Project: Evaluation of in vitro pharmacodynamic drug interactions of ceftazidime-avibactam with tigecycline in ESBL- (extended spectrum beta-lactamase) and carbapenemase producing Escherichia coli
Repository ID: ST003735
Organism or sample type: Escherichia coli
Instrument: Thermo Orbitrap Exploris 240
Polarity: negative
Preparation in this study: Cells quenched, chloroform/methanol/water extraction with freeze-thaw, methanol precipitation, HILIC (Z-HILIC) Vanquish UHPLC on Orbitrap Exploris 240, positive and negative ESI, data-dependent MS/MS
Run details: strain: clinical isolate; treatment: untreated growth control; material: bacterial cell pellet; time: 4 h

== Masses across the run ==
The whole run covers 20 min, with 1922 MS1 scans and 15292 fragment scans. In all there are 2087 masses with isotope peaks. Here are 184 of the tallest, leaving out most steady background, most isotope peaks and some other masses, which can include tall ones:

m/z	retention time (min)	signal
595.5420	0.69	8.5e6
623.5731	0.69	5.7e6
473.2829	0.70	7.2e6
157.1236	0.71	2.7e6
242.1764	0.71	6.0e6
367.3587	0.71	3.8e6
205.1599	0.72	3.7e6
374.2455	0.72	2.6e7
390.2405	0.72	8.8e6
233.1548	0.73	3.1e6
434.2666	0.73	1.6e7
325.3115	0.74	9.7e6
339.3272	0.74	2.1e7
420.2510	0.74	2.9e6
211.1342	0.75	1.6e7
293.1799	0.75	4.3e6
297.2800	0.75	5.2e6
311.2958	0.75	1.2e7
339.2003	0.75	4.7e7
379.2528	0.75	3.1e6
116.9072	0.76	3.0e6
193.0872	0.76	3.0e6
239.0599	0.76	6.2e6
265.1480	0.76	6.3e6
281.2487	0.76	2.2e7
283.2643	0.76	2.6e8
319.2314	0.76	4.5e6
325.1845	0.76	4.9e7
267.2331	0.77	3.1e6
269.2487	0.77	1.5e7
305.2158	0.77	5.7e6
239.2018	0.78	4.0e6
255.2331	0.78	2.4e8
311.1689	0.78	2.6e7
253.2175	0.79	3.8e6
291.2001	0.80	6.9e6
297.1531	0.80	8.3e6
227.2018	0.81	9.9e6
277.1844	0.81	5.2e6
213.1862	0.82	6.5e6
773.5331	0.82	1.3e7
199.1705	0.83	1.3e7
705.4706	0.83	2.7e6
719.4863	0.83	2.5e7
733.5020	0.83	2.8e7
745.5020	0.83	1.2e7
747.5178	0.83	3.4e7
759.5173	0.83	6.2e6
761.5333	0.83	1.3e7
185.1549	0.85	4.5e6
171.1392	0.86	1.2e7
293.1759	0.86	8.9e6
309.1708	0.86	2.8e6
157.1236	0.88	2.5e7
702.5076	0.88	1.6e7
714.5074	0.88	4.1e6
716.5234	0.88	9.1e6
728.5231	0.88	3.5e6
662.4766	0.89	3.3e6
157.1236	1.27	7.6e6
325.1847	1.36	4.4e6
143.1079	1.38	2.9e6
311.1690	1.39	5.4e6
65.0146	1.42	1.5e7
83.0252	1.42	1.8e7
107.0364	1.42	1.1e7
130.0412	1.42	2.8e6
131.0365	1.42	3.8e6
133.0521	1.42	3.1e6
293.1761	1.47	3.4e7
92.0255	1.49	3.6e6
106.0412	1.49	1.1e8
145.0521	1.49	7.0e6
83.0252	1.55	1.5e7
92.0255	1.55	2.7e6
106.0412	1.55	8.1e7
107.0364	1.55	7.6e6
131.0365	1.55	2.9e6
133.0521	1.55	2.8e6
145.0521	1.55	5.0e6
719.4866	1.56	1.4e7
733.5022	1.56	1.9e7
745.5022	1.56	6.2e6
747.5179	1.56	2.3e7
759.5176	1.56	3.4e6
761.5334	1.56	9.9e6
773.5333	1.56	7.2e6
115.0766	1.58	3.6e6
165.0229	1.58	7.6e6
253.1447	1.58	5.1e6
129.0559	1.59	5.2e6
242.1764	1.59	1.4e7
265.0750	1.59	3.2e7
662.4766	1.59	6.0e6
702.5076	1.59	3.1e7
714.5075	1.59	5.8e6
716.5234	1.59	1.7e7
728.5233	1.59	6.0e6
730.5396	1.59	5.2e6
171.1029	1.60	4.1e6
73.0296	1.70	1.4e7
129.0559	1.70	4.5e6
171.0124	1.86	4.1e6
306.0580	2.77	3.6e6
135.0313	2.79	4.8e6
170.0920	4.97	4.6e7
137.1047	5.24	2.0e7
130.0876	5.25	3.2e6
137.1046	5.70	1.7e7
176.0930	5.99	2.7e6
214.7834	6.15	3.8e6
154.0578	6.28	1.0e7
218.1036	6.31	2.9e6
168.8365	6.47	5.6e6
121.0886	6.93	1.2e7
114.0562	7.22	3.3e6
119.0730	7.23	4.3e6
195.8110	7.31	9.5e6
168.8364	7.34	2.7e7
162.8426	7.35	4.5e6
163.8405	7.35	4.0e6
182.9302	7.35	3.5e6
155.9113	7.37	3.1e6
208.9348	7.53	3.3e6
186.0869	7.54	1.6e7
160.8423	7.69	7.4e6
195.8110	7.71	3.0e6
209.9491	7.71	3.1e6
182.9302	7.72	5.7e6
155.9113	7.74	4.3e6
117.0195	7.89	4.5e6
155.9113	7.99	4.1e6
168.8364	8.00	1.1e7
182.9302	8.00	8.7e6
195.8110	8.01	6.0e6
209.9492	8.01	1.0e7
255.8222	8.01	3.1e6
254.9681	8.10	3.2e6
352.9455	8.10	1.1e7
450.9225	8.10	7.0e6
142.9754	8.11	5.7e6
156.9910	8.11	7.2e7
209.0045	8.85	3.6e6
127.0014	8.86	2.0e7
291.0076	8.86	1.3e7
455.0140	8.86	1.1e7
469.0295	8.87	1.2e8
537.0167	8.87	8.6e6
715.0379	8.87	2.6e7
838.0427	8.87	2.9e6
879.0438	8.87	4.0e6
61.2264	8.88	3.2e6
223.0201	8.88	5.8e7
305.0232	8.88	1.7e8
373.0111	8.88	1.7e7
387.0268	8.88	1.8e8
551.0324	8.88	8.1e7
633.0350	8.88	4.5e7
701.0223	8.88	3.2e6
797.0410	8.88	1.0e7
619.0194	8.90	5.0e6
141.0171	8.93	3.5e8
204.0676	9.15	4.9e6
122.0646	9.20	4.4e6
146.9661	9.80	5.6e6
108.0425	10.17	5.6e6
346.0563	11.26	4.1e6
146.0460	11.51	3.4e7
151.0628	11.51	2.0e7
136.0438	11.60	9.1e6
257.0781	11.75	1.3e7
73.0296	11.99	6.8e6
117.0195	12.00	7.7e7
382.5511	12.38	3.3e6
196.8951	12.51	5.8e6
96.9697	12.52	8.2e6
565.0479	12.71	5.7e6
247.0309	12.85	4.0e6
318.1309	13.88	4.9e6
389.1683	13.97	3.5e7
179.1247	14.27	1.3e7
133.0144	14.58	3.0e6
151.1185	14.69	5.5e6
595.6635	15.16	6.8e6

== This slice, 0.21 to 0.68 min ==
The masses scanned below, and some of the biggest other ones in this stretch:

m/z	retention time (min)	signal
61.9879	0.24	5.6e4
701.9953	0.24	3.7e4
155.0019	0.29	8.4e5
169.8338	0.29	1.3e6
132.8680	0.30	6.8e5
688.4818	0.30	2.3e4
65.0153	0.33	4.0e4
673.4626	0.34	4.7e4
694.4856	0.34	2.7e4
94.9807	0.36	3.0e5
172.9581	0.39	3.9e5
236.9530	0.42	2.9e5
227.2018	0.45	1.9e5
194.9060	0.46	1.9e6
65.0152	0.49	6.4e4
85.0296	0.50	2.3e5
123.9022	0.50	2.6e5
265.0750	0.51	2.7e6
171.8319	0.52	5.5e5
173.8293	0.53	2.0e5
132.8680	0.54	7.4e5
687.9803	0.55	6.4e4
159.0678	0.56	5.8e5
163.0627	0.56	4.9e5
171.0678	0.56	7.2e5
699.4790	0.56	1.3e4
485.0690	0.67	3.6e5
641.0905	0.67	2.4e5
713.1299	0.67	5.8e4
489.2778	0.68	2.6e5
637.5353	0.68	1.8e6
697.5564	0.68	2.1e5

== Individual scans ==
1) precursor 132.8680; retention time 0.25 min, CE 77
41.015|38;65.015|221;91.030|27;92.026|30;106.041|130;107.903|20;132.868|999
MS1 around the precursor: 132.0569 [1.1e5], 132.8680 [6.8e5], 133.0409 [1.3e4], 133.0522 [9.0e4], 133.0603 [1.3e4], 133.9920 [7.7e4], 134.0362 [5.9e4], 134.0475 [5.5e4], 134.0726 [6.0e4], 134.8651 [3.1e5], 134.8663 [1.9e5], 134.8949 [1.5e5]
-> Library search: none. No formula scored well.

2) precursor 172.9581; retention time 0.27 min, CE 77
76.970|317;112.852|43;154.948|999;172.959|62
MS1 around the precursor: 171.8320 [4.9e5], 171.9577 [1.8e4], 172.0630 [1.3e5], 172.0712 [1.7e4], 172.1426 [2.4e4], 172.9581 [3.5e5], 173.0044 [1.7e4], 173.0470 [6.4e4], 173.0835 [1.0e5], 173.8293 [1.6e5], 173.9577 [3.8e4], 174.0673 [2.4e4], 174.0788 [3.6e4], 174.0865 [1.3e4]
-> Composition C2H5O5S2-; not identified further. A better scan would help confirm this. Confidence 0.91.
Peaks:
76.970 CHO2S- (loss of CH4O3S)
154.948 C2H3O4S2- (loss of H2O)
172.959 precursor

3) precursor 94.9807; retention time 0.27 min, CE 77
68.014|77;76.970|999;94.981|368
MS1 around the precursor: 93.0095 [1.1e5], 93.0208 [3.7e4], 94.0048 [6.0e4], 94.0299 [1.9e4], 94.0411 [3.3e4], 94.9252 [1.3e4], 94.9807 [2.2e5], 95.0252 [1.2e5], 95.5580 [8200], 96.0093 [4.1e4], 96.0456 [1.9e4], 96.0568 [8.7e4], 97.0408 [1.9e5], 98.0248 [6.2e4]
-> Ion CH3O3S-, likely [M-H]- of CH4O3S; structure open. A better scan would help confirm this. Confidence 0.77.
Peaks:
76.970 CHO2S- (loss of H2O)
94.981 precursor
Ranked candidates for CH4O3S [M-H]-:
Methanesulfonic acid, CS(=O)(=O)O: 0.29
C=S(=O)(O)O: 0.04
other: 0.67

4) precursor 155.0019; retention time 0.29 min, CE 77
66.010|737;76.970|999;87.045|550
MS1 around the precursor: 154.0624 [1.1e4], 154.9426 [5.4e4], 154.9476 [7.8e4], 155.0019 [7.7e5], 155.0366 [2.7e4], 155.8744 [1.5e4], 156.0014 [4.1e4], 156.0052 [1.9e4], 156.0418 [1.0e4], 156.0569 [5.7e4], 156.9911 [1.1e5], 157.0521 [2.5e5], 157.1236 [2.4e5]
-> Ion formula probably C3H7O5S-. A better scan would help confirm this.

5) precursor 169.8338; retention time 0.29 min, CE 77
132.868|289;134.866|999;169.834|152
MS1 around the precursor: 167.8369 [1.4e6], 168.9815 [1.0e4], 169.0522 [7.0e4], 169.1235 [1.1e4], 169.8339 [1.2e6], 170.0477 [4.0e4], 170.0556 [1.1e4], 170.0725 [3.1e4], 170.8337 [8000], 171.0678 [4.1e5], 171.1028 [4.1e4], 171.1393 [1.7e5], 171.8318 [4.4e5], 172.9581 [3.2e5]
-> Likely inorganic or metal-containing ion. Confidence 0.65.

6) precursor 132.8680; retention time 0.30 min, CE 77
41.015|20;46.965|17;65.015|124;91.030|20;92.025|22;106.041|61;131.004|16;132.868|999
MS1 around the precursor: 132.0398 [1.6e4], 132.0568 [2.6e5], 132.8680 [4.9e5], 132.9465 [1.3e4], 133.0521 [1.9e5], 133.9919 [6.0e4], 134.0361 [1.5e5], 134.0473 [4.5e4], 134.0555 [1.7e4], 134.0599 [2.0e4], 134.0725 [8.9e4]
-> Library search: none. No formula scored well.

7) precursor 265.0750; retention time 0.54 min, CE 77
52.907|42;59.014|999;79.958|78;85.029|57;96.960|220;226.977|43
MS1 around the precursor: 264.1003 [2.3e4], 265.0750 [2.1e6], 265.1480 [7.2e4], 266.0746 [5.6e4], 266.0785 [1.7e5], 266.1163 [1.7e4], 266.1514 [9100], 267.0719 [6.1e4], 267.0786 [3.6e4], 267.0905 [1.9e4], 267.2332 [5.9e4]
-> Ion formula probably C10H17O6S-. A better scan would help confirm this. Confidence 0.87.
Peaks:
59.014 C2H3O2-
85.029 C4H5O2- (loss of C6H12O4S)
96.960 HO4S- (loss of C10H16O2)

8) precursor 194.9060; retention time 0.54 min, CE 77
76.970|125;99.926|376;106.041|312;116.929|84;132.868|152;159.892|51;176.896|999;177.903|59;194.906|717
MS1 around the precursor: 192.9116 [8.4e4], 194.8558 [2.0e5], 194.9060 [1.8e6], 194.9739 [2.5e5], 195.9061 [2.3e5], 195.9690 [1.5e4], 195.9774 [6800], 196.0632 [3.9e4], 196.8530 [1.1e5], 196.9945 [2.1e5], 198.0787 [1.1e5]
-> Likely inorganic or metal-containing ion. Confidence 0.80.

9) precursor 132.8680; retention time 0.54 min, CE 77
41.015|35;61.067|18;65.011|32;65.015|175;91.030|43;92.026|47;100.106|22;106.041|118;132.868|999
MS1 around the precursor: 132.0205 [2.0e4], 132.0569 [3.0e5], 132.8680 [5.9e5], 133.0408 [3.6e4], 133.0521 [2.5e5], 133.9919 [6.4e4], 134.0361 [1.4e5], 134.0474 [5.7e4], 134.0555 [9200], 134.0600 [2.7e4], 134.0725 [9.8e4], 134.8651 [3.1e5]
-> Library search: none. No formula scored well.

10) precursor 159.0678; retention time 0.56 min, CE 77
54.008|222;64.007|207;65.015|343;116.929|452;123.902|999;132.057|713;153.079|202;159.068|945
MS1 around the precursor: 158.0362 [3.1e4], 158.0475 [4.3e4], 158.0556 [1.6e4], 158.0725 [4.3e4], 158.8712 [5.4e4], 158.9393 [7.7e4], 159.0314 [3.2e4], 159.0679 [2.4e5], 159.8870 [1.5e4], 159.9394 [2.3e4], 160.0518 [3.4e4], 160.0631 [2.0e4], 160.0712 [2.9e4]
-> Composition C8H7N4-; not identified further. A better scan would help confirm this.

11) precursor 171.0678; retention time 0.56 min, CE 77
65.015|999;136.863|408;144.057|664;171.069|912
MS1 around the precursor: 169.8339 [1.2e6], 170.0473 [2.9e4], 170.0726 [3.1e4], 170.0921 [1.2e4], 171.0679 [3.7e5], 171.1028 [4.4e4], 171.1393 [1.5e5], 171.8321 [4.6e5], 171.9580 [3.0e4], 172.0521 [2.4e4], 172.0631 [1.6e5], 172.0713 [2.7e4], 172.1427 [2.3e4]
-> Ion C9H7N4-, likely [M-H]- of C9H8N4; structure open. Confidence 0.85.
Peaks:
65.015 C3HN2- (loss of C6H6N2)
144.057 C8H6N3- (loss of HCN)
171.069 precursor
Ranked candidates for C9H8N4 [M-H]-:
2-(2-phenylhydrazinyl)propanedinitrile, N#CC(C#N)NNc1ccccc1: 0.07
CC(CC(C#N)C#N)C(C#N)C#N (in silico): 0.07
2-ethylpropane-1,1,3,3-tetracarbonitrile, CCC(C(C#N)C#N)C(C#N)C#N: 0.06
other: 0.80

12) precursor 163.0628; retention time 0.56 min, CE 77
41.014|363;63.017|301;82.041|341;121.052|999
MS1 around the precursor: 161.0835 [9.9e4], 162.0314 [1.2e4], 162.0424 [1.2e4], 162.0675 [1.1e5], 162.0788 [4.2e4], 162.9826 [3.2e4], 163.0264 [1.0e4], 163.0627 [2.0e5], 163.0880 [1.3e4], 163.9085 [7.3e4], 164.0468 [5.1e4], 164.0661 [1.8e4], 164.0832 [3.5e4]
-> Ion C7H7N4O-, likely [M-H]- of C7H8N4O; structure open. Confidence 0.84.
Peaks:
82.041 C3H4N3- (loss of C4H3NO)
121.052 C5H5N4- (loss of C2H2O)

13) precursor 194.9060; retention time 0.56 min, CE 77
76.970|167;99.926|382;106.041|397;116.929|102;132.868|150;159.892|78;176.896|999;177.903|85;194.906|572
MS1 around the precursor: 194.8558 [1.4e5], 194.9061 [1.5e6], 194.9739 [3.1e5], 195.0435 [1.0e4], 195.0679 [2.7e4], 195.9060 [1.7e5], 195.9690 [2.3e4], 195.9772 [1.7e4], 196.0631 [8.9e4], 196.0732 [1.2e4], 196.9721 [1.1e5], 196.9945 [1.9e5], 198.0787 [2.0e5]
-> Likely inorganic or metal-containing ion. Confidence 0.80.

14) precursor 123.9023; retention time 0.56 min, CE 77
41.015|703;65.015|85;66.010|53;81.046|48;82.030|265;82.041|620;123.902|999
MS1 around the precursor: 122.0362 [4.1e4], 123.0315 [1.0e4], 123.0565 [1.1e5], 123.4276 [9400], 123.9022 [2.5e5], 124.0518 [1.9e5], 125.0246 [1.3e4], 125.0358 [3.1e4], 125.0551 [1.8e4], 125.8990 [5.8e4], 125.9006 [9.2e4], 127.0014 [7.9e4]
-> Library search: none. No formula scored well.

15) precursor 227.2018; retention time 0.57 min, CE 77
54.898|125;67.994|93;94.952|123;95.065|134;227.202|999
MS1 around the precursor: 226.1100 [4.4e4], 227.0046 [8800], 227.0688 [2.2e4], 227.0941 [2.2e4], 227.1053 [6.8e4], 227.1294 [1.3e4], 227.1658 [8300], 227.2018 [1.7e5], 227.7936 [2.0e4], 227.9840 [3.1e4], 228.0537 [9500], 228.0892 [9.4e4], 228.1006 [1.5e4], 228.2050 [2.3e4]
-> Composition C14H27O2-; not identified further.

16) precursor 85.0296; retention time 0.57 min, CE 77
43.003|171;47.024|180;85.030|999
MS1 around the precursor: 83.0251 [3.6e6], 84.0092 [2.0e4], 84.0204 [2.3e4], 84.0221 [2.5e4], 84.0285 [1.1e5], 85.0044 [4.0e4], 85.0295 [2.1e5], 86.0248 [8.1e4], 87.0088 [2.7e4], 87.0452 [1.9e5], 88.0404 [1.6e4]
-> Ion formula probably C4H5O2-. A better scan would help confirm this.

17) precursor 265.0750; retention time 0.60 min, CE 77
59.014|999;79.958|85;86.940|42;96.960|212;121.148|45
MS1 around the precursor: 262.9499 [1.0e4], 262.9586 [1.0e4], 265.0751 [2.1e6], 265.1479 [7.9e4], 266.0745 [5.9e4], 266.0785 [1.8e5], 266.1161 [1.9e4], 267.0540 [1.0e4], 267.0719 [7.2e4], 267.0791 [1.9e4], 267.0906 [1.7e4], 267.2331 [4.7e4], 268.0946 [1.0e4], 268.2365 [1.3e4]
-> Ion formula probably C10H17O6S-. A better scan would help confirm this. Confidence 0.87.
Peaks:
59.014 C2H3O2-
96.960 HO4S- (loss of C10H16O2)

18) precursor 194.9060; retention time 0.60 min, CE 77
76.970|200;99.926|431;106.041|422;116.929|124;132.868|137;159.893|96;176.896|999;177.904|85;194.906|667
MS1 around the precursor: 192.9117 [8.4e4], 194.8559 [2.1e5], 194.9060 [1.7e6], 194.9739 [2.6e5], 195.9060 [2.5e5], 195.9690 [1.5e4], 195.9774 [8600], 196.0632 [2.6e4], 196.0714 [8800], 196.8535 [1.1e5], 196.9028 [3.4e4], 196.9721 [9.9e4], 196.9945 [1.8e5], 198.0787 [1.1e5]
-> Likely inorganic or metal-containing ion. Confidence 0.80.

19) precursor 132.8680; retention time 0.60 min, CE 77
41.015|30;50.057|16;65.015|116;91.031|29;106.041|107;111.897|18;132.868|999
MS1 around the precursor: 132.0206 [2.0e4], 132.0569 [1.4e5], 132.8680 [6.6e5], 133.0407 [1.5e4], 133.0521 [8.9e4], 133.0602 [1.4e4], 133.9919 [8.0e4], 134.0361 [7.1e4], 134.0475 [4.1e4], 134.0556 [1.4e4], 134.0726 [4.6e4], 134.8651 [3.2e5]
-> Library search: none. No formula scored well.

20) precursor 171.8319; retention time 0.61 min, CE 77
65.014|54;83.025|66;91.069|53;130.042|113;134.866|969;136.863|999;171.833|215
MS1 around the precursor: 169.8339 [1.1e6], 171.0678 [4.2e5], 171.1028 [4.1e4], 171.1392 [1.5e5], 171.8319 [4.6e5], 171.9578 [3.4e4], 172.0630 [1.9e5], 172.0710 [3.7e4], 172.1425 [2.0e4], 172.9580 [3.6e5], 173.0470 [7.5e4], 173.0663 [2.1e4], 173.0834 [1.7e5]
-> Likely inorganic or metal-containing ion. A better scan would help confirm this. Confidence 0.78.

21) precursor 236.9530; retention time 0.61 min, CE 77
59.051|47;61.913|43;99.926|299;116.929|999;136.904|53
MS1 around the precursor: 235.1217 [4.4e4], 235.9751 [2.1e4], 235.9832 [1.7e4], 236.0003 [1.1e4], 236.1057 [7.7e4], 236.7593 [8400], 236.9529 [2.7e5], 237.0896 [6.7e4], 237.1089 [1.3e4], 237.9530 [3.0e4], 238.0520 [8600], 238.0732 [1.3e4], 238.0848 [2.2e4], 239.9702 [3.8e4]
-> Likely inorganic or metal-containing ion. A better scan would help confirm this. Confidence 0.78.

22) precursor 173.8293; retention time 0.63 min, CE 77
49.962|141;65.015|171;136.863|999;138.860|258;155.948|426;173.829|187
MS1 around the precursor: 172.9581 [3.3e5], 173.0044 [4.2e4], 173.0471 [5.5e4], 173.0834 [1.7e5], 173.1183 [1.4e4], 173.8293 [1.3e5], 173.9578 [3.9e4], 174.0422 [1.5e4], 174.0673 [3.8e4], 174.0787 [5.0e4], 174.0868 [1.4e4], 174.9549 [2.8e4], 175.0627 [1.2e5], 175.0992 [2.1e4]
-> Likely inorganic or metal-containing ion. Confidence 0.80. The spectrum may be mixed.

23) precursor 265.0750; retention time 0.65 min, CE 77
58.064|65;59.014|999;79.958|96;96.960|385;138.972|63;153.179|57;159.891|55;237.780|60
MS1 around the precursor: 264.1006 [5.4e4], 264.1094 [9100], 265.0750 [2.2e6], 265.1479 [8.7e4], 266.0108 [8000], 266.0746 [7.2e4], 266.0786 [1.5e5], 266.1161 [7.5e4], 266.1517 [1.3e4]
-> Ion formula probably C10H17O6S-. A better scan would help confirm this. Confidence 0.83.
Peaks:
59.014 C2H3O2-
96.960 HO4S- (loss of C10H16O2)

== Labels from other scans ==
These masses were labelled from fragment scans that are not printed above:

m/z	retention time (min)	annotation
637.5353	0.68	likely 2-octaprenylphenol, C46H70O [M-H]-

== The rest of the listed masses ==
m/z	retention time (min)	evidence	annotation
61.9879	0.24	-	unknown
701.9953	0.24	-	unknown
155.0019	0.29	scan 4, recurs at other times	tentatively C3H7O5S- (perhaps background, or a peak's tail)
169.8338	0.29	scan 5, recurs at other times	probably an inorganic or metal-containing ion (perhaps background, or a peak's tail)
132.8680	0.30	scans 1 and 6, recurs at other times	unknown (perhaps background, or a peak's tail)
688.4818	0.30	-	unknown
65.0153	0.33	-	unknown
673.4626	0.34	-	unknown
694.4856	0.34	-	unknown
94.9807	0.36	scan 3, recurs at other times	probably CH4O3S [M-H]- (perhaps background, or a peak's tail)
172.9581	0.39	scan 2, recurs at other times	probably C2H5O5S2- (perhaps background, or a peak's tail)
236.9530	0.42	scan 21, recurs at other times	probably an inorganic or metal-containing ion (perhaps background, or a peak's tail)
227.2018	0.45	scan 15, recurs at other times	probably C14H27O2- (perhaps background, or a peak's tail)
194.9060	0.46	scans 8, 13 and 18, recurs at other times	probably an inorganic or metal-containing ion (perhaps background, or a peak's tail)
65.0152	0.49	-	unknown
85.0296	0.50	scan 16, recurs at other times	tentatively C4H5O2- (perhaps background, or a peak's tail)
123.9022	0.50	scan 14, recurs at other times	unknown (perhaps background, or a peak's tail)
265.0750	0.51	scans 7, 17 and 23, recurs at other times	tentatively C10H17O6S- (perhaps background, or a peak's tail)
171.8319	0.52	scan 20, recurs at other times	probably an inorganic or metal-containing ion (perhaps background, or a peak's tail)
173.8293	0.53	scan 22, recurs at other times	probably an inorganic or metal-containing ion (perhaps background, or a peak's tail)
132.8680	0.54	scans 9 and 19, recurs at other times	unknown (perhaps background, or a peak's tail)
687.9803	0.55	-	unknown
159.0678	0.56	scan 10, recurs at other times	probably C8H7N4- (perhaps background, or a peak's tail)
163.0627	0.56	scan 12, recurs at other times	probably C7H8N4O [M-H]- (perhaps background, or a peak's tail)
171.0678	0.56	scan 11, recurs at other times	probably C9H8N4 [M-H]- (perhaps background, or a peak's tail)
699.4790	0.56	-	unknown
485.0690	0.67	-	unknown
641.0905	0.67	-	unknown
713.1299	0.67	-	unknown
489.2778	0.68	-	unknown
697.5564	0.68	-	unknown